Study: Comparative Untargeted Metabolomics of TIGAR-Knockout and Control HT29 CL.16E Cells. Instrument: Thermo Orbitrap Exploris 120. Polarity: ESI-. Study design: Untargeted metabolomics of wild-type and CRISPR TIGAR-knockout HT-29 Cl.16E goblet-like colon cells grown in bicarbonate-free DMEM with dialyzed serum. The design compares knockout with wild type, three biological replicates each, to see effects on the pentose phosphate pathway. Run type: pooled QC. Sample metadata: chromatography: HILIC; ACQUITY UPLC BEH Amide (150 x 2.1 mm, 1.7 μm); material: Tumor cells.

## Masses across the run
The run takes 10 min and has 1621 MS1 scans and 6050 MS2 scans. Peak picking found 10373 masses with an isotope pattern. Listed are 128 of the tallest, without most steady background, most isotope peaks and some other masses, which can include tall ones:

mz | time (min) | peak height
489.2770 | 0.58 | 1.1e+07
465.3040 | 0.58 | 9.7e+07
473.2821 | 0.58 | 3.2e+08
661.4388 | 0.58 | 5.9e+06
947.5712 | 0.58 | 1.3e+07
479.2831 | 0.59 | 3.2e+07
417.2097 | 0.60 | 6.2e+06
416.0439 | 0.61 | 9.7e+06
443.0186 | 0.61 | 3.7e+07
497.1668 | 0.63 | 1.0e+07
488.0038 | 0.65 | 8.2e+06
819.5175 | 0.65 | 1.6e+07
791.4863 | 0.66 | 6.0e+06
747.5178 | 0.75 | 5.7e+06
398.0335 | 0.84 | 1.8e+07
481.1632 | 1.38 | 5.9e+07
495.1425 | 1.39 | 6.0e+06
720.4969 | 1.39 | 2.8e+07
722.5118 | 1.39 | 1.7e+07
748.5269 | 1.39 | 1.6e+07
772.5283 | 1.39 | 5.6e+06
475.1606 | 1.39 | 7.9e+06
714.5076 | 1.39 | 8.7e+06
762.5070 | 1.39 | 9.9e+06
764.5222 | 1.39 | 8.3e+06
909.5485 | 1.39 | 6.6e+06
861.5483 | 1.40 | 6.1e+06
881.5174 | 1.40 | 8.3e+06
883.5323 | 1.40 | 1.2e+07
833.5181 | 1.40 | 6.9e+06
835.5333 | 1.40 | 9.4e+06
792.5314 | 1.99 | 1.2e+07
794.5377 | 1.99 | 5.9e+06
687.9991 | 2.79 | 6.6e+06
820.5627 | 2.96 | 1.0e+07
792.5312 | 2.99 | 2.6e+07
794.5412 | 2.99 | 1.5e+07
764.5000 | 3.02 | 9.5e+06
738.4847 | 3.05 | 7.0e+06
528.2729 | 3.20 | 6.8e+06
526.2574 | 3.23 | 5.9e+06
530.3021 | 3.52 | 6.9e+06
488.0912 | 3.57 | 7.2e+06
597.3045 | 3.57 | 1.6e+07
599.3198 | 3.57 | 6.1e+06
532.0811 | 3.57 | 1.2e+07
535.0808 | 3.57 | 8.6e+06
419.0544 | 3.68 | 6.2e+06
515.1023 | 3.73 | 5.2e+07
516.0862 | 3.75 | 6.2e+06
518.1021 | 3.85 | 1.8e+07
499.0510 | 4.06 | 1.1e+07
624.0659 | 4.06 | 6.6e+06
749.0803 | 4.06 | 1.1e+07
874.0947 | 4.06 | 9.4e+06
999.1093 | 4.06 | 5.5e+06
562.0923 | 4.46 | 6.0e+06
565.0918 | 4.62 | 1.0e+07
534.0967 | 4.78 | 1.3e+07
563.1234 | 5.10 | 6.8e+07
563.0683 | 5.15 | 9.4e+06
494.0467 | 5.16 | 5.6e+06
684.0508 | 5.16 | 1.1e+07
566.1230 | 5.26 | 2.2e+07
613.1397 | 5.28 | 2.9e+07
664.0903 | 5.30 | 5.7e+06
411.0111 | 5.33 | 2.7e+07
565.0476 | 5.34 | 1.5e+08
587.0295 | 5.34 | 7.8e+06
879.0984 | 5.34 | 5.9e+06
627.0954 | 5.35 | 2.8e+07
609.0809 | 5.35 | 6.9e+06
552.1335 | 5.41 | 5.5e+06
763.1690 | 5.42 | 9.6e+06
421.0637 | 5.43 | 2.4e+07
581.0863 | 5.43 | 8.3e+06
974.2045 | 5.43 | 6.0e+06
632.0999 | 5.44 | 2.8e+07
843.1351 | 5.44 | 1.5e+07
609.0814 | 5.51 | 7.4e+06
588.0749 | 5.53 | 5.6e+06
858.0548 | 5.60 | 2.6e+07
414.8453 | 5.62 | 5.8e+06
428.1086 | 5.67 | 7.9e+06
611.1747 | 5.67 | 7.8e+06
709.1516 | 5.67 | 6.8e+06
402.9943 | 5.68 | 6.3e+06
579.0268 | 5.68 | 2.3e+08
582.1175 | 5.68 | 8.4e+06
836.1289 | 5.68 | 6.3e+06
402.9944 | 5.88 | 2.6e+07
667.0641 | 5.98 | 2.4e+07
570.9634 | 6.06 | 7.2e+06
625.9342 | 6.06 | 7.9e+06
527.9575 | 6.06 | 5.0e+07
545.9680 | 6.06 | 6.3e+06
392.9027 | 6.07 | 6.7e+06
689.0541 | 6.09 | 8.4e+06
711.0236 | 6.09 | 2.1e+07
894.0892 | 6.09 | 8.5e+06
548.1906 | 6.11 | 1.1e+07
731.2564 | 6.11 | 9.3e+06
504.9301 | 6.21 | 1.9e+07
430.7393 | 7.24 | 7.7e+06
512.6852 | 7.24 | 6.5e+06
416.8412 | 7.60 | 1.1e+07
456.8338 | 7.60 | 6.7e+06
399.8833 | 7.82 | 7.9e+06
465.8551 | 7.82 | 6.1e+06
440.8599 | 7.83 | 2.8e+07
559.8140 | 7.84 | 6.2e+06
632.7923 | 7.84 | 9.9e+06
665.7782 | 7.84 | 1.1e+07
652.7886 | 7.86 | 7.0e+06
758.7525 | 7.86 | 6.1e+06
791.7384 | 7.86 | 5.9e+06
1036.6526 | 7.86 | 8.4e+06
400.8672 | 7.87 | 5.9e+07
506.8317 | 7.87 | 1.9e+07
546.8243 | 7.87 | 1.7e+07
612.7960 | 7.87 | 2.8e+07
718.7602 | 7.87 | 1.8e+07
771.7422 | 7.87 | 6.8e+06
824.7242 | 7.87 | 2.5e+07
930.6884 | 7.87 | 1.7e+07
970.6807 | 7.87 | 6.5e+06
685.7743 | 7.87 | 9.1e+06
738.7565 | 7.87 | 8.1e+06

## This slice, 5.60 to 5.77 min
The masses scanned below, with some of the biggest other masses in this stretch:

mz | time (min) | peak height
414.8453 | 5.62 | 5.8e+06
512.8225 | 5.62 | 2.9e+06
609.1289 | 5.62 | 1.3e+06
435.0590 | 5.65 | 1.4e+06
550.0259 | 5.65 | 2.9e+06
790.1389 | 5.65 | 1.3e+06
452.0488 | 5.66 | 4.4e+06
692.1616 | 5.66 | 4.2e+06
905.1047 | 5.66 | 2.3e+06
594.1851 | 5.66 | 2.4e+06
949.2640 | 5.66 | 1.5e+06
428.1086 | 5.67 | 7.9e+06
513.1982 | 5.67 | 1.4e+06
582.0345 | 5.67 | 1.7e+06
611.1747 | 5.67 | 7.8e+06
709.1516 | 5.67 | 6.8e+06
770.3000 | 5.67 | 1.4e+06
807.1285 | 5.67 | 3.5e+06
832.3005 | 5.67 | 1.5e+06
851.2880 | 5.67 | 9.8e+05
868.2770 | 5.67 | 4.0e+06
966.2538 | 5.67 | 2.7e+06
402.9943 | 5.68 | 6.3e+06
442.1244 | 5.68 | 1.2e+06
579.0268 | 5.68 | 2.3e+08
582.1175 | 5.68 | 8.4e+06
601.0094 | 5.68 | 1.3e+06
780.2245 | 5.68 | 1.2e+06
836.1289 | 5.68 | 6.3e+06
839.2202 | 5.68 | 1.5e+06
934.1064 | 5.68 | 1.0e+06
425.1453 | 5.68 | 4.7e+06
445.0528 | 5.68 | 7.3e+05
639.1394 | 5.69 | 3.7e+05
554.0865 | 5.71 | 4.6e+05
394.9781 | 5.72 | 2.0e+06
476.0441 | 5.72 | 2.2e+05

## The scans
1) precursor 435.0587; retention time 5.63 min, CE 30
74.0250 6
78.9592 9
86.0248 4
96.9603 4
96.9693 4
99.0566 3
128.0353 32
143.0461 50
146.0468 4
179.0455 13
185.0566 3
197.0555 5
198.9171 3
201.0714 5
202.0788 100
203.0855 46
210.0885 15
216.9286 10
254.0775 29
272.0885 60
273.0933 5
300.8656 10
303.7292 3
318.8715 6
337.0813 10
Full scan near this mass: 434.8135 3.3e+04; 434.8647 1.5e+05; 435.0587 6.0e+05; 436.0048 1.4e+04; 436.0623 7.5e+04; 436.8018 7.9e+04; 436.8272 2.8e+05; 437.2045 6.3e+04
Formula: undetermined. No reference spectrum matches.

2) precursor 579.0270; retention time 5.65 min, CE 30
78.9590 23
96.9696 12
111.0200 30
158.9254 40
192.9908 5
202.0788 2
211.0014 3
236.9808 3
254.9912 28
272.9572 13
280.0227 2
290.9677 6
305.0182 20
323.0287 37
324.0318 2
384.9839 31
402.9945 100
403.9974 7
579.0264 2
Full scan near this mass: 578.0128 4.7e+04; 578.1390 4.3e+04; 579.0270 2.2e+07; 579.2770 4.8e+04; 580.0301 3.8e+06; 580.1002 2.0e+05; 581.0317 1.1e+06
[M-H]-, C15H22N2O18P2, O=C(O)C1OC(OP(=O)(O)OP(=O)(O)OCC2OC(n3ccc(=O)[nH]c3=O)C(O)C2O)C(O)C(O)C1O, Uridine 5'-diphosphoglucuronic acid [level 2] A positional isomer or stereoisomer could give the same spectrum.
Annotated peaks: 579.0264 precursor; 402.9945 C9H13N2O12P2-; 323.0287 C9H12N2O9P-; 305.0182 C9H10N2O8P-; 290.9677 C5H9O10P2-; 280.0227 C8H11NO8P-; 254.9912 C6H8O9P-; 236.9808 C6H6O8P-; 211.0014 C5H8O7P-; 192.9908 C5H6O6P-; 111.0200 C4H3N2O2-; 96.9696 H2O4P-; 78.9590 O3P-

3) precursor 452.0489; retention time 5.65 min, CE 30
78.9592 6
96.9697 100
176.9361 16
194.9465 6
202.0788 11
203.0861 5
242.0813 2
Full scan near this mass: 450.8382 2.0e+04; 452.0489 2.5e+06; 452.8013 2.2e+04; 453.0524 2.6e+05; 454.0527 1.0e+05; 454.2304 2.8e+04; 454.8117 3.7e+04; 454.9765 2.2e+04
Likely inorganic or metal-containing ion. Confidence 0.80.

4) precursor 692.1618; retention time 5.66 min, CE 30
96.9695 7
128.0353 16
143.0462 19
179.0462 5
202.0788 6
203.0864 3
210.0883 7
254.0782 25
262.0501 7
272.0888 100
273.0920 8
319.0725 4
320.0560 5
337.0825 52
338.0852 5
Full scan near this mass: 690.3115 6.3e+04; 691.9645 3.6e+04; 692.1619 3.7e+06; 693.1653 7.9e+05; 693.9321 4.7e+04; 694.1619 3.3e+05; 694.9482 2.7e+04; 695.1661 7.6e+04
Formula: undetermined. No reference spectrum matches.

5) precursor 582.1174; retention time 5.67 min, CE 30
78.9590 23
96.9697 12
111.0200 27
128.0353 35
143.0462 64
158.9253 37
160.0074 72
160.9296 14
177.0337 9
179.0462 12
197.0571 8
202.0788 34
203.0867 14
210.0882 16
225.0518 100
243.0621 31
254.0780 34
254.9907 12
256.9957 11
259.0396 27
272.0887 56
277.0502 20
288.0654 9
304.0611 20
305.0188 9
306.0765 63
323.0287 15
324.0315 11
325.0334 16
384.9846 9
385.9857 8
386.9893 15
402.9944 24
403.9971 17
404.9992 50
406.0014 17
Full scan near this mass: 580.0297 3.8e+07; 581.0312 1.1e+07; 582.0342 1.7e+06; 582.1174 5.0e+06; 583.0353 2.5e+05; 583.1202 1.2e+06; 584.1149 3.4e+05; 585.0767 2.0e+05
Formula: undetermined. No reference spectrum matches.

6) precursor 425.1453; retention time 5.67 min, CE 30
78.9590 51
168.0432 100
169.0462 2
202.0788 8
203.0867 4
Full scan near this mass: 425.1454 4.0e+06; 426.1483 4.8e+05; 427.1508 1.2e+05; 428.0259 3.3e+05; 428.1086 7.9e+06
Ranked ion formulas (unconfirmed): C12H31N2O10P2- 0.19. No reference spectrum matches.

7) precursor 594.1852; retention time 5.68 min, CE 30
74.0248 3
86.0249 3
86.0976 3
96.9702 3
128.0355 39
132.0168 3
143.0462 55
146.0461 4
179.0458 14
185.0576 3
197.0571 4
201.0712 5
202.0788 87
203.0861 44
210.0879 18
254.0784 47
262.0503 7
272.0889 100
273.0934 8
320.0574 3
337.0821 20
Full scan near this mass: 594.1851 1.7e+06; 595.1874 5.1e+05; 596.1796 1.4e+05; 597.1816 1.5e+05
Formula: undetermined. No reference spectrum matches.

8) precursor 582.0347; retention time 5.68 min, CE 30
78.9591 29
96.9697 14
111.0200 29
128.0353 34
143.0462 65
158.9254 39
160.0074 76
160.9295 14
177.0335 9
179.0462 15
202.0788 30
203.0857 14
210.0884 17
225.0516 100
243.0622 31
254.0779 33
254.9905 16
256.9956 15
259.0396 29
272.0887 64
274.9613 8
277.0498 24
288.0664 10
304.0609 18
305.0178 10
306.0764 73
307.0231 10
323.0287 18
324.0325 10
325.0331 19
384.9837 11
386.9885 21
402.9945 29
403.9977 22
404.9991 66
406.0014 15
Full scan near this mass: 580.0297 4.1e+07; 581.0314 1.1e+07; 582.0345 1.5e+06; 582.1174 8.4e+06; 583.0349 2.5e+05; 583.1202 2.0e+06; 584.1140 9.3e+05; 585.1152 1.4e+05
Formula: undetermined. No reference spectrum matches. The spectrum may be mixed.

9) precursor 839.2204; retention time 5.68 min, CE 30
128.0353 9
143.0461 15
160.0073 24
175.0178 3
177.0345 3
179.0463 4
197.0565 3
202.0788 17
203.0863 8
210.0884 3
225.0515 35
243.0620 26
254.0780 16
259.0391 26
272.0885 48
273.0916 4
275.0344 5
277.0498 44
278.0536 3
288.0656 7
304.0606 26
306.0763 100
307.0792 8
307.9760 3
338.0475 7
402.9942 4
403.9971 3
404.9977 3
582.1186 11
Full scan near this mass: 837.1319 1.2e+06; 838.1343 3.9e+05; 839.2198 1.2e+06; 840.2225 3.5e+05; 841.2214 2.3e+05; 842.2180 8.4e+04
Formula: undetermined. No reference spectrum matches.

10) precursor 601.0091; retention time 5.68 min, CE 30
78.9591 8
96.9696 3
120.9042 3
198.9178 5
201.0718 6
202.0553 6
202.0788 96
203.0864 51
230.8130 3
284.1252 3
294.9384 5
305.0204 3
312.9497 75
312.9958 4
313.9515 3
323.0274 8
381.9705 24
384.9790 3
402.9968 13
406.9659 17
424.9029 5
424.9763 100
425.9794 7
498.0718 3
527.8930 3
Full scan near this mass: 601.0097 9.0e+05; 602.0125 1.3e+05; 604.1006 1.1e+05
Comes out with scan 2, and together they fit one molecule, C15H22N2O18P2, as [M-H]- there and [M+Na-2H]- here. Likely Uridine 5'-diphosphoglucuronic acid, O=C(O)C1OC(OP(=O)(O)OP(=O)(O)OCC2OC(n3ccc(=O)[nH]c3=O)C(O)C2O)C(O)C(O)C1O or a close isomer (C15H22N2O18P2, [M+Na-2H]-). Confidence 0.84. Likely class: Pyrimidine nucleotides. Another ion of the same compound would help confirm this.
Annotated peaks: 381.9705 C8H11NNaO11P2-; 78.9591 O3P-

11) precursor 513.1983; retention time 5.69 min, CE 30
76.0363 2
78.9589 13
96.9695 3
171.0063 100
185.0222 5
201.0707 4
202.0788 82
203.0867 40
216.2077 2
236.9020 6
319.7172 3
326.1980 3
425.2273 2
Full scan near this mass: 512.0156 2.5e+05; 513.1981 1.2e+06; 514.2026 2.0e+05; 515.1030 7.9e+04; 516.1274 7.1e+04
Tentative composition C16H39N2O12P2-. Confidence 0.80.
Annotated peaks: 185.0222 C4H10O6P-; 171.0063 C3H8O6P-; 78.9589 O3P-

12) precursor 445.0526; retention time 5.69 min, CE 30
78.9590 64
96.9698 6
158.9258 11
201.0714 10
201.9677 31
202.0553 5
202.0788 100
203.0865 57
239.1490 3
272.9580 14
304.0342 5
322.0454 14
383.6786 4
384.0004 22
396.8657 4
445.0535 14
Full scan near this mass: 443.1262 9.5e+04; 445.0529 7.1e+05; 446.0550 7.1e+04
[M-H]- of C11H20N4O11P2; a weak lead is Cdp-ethanolamine, NCCOP(=O)(O)OP(=O)(O)OCC1OC(n2ccc(N)nc2=O)C(O)C1O or something close to it. Confidence 0.63.
Annotated peaks: 445.0535 precursor; 384.0004 C9H12N3O10P2- loss of C2H7NO; 304.0342 C9H11N3O7P-; 272.9580 C5H7O9P2-; 201.9677 C2H6NO6P2-; 96.9698 H2O4P-; 78.9590 O3P-
Ranked candidates for C11H20N4O11P2 [M-H]-: Cdp-ethanolamine, NCCOP(=O)(O)OP(=O)(O)OCC1OC(n2ccc(N)nc2=O)C(O)C1O 0.32; something else 0.68

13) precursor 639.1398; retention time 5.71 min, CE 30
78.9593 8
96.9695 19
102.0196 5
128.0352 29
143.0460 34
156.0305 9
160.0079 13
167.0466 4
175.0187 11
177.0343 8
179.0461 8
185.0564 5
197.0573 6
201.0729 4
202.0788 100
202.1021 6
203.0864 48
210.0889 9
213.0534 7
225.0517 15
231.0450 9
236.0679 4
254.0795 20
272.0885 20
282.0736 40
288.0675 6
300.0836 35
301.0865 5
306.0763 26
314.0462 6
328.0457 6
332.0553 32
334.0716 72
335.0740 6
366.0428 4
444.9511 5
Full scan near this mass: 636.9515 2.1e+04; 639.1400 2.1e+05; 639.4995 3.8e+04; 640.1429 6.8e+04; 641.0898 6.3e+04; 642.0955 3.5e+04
Formula: undetermined. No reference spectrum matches.

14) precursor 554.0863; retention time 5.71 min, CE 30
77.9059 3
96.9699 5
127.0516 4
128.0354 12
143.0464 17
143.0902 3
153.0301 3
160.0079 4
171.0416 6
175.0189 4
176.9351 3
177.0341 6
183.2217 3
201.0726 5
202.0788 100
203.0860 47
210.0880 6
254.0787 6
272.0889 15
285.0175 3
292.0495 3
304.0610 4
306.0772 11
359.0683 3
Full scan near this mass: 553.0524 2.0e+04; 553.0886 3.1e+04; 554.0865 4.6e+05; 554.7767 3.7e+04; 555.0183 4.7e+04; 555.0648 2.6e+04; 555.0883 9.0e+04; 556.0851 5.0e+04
Formula: undetermined. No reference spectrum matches.

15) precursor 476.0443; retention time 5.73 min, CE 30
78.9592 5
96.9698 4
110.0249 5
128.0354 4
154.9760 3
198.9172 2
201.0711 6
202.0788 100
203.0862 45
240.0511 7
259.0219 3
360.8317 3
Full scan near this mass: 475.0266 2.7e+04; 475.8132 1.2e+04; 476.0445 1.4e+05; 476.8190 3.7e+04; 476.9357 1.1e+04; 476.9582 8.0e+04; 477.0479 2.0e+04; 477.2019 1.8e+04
Formula C13H20NO16P ([M-H]-), rings plus double bonds: 5. No structure assigned.
Annotated peaks: 240.0511 C10H10NO6-; 110.0249 C5H4NO2-; 78.9592 O3P-

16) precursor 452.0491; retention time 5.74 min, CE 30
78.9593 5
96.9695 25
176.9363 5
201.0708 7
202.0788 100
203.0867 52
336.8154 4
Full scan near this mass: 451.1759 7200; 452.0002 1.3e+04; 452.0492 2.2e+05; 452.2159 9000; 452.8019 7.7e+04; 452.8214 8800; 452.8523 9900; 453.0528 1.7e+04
Likely inorganic or metal-containing ion. A better scan would help confirm this. Confidence 0.78.

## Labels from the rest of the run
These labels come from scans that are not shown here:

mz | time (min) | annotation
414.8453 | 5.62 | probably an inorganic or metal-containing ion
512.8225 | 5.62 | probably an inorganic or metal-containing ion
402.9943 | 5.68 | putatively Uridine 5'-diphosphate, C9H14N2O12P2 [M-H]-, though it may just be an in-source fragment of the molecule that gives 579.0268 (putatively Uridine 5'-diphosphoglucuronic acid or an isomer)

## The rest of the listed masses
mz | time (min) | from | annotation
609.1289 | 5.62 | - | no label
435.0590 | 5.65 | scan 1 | no label
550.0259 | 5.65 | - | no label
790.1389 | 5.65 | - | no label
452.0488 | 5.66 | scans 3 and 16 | probably an inorganic or metal-containing ion
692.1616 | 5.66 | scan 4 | no label
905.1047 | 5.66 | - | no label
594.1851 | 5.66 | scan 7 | no label
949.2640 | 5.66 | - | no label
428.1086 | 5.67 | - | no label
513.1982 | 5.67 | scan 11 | tentatively C16H39N2O12P2-
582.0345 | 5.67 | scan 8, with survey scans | probably an isotope peak of 579.0268
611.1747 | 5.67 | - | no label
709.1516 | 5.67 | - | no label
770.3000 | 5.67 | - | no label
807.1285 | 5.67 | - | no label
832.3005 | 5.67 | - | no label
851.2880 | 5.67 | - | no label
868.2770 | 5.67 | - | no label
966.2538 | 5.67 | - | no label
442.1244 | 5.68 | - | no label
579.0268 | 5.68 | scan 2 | putatively Uridine 5'-diphosphoglucuronic acid or an isomer, C15H22N2O18P2 [M-H]-
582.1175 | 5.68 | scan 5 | no label
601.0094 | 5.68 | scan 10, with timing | probably [M+Na-2H]- of the molecule that gives 579.0268 (putatively Uridine 5'-diphosphoglucuronic acid or an isomer)
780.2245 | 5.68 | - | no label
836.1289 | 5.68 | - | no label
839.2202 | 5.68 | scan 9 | no label
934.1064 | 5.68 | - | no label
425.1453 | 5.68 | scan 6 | no label
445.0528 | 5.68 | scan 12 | tentatively Cdp-ethanolamine or an isomer, C11H20N4O11P2 [M-H]-
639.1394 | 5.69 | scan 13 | no label
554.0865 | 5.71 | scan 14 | no label
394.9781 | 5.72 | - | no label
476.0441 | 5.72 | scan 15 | probably C13H20NO16P [M-H]-

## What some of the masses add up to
- At 5.68 min, 2 masses probably come from one molecule, putatively Uridine 5'-diphosphoglucuronic acid or an isomer (C15H22N2O18P2): 579.0268 [M-H]- and 601.0094 [M+Na-2H]-.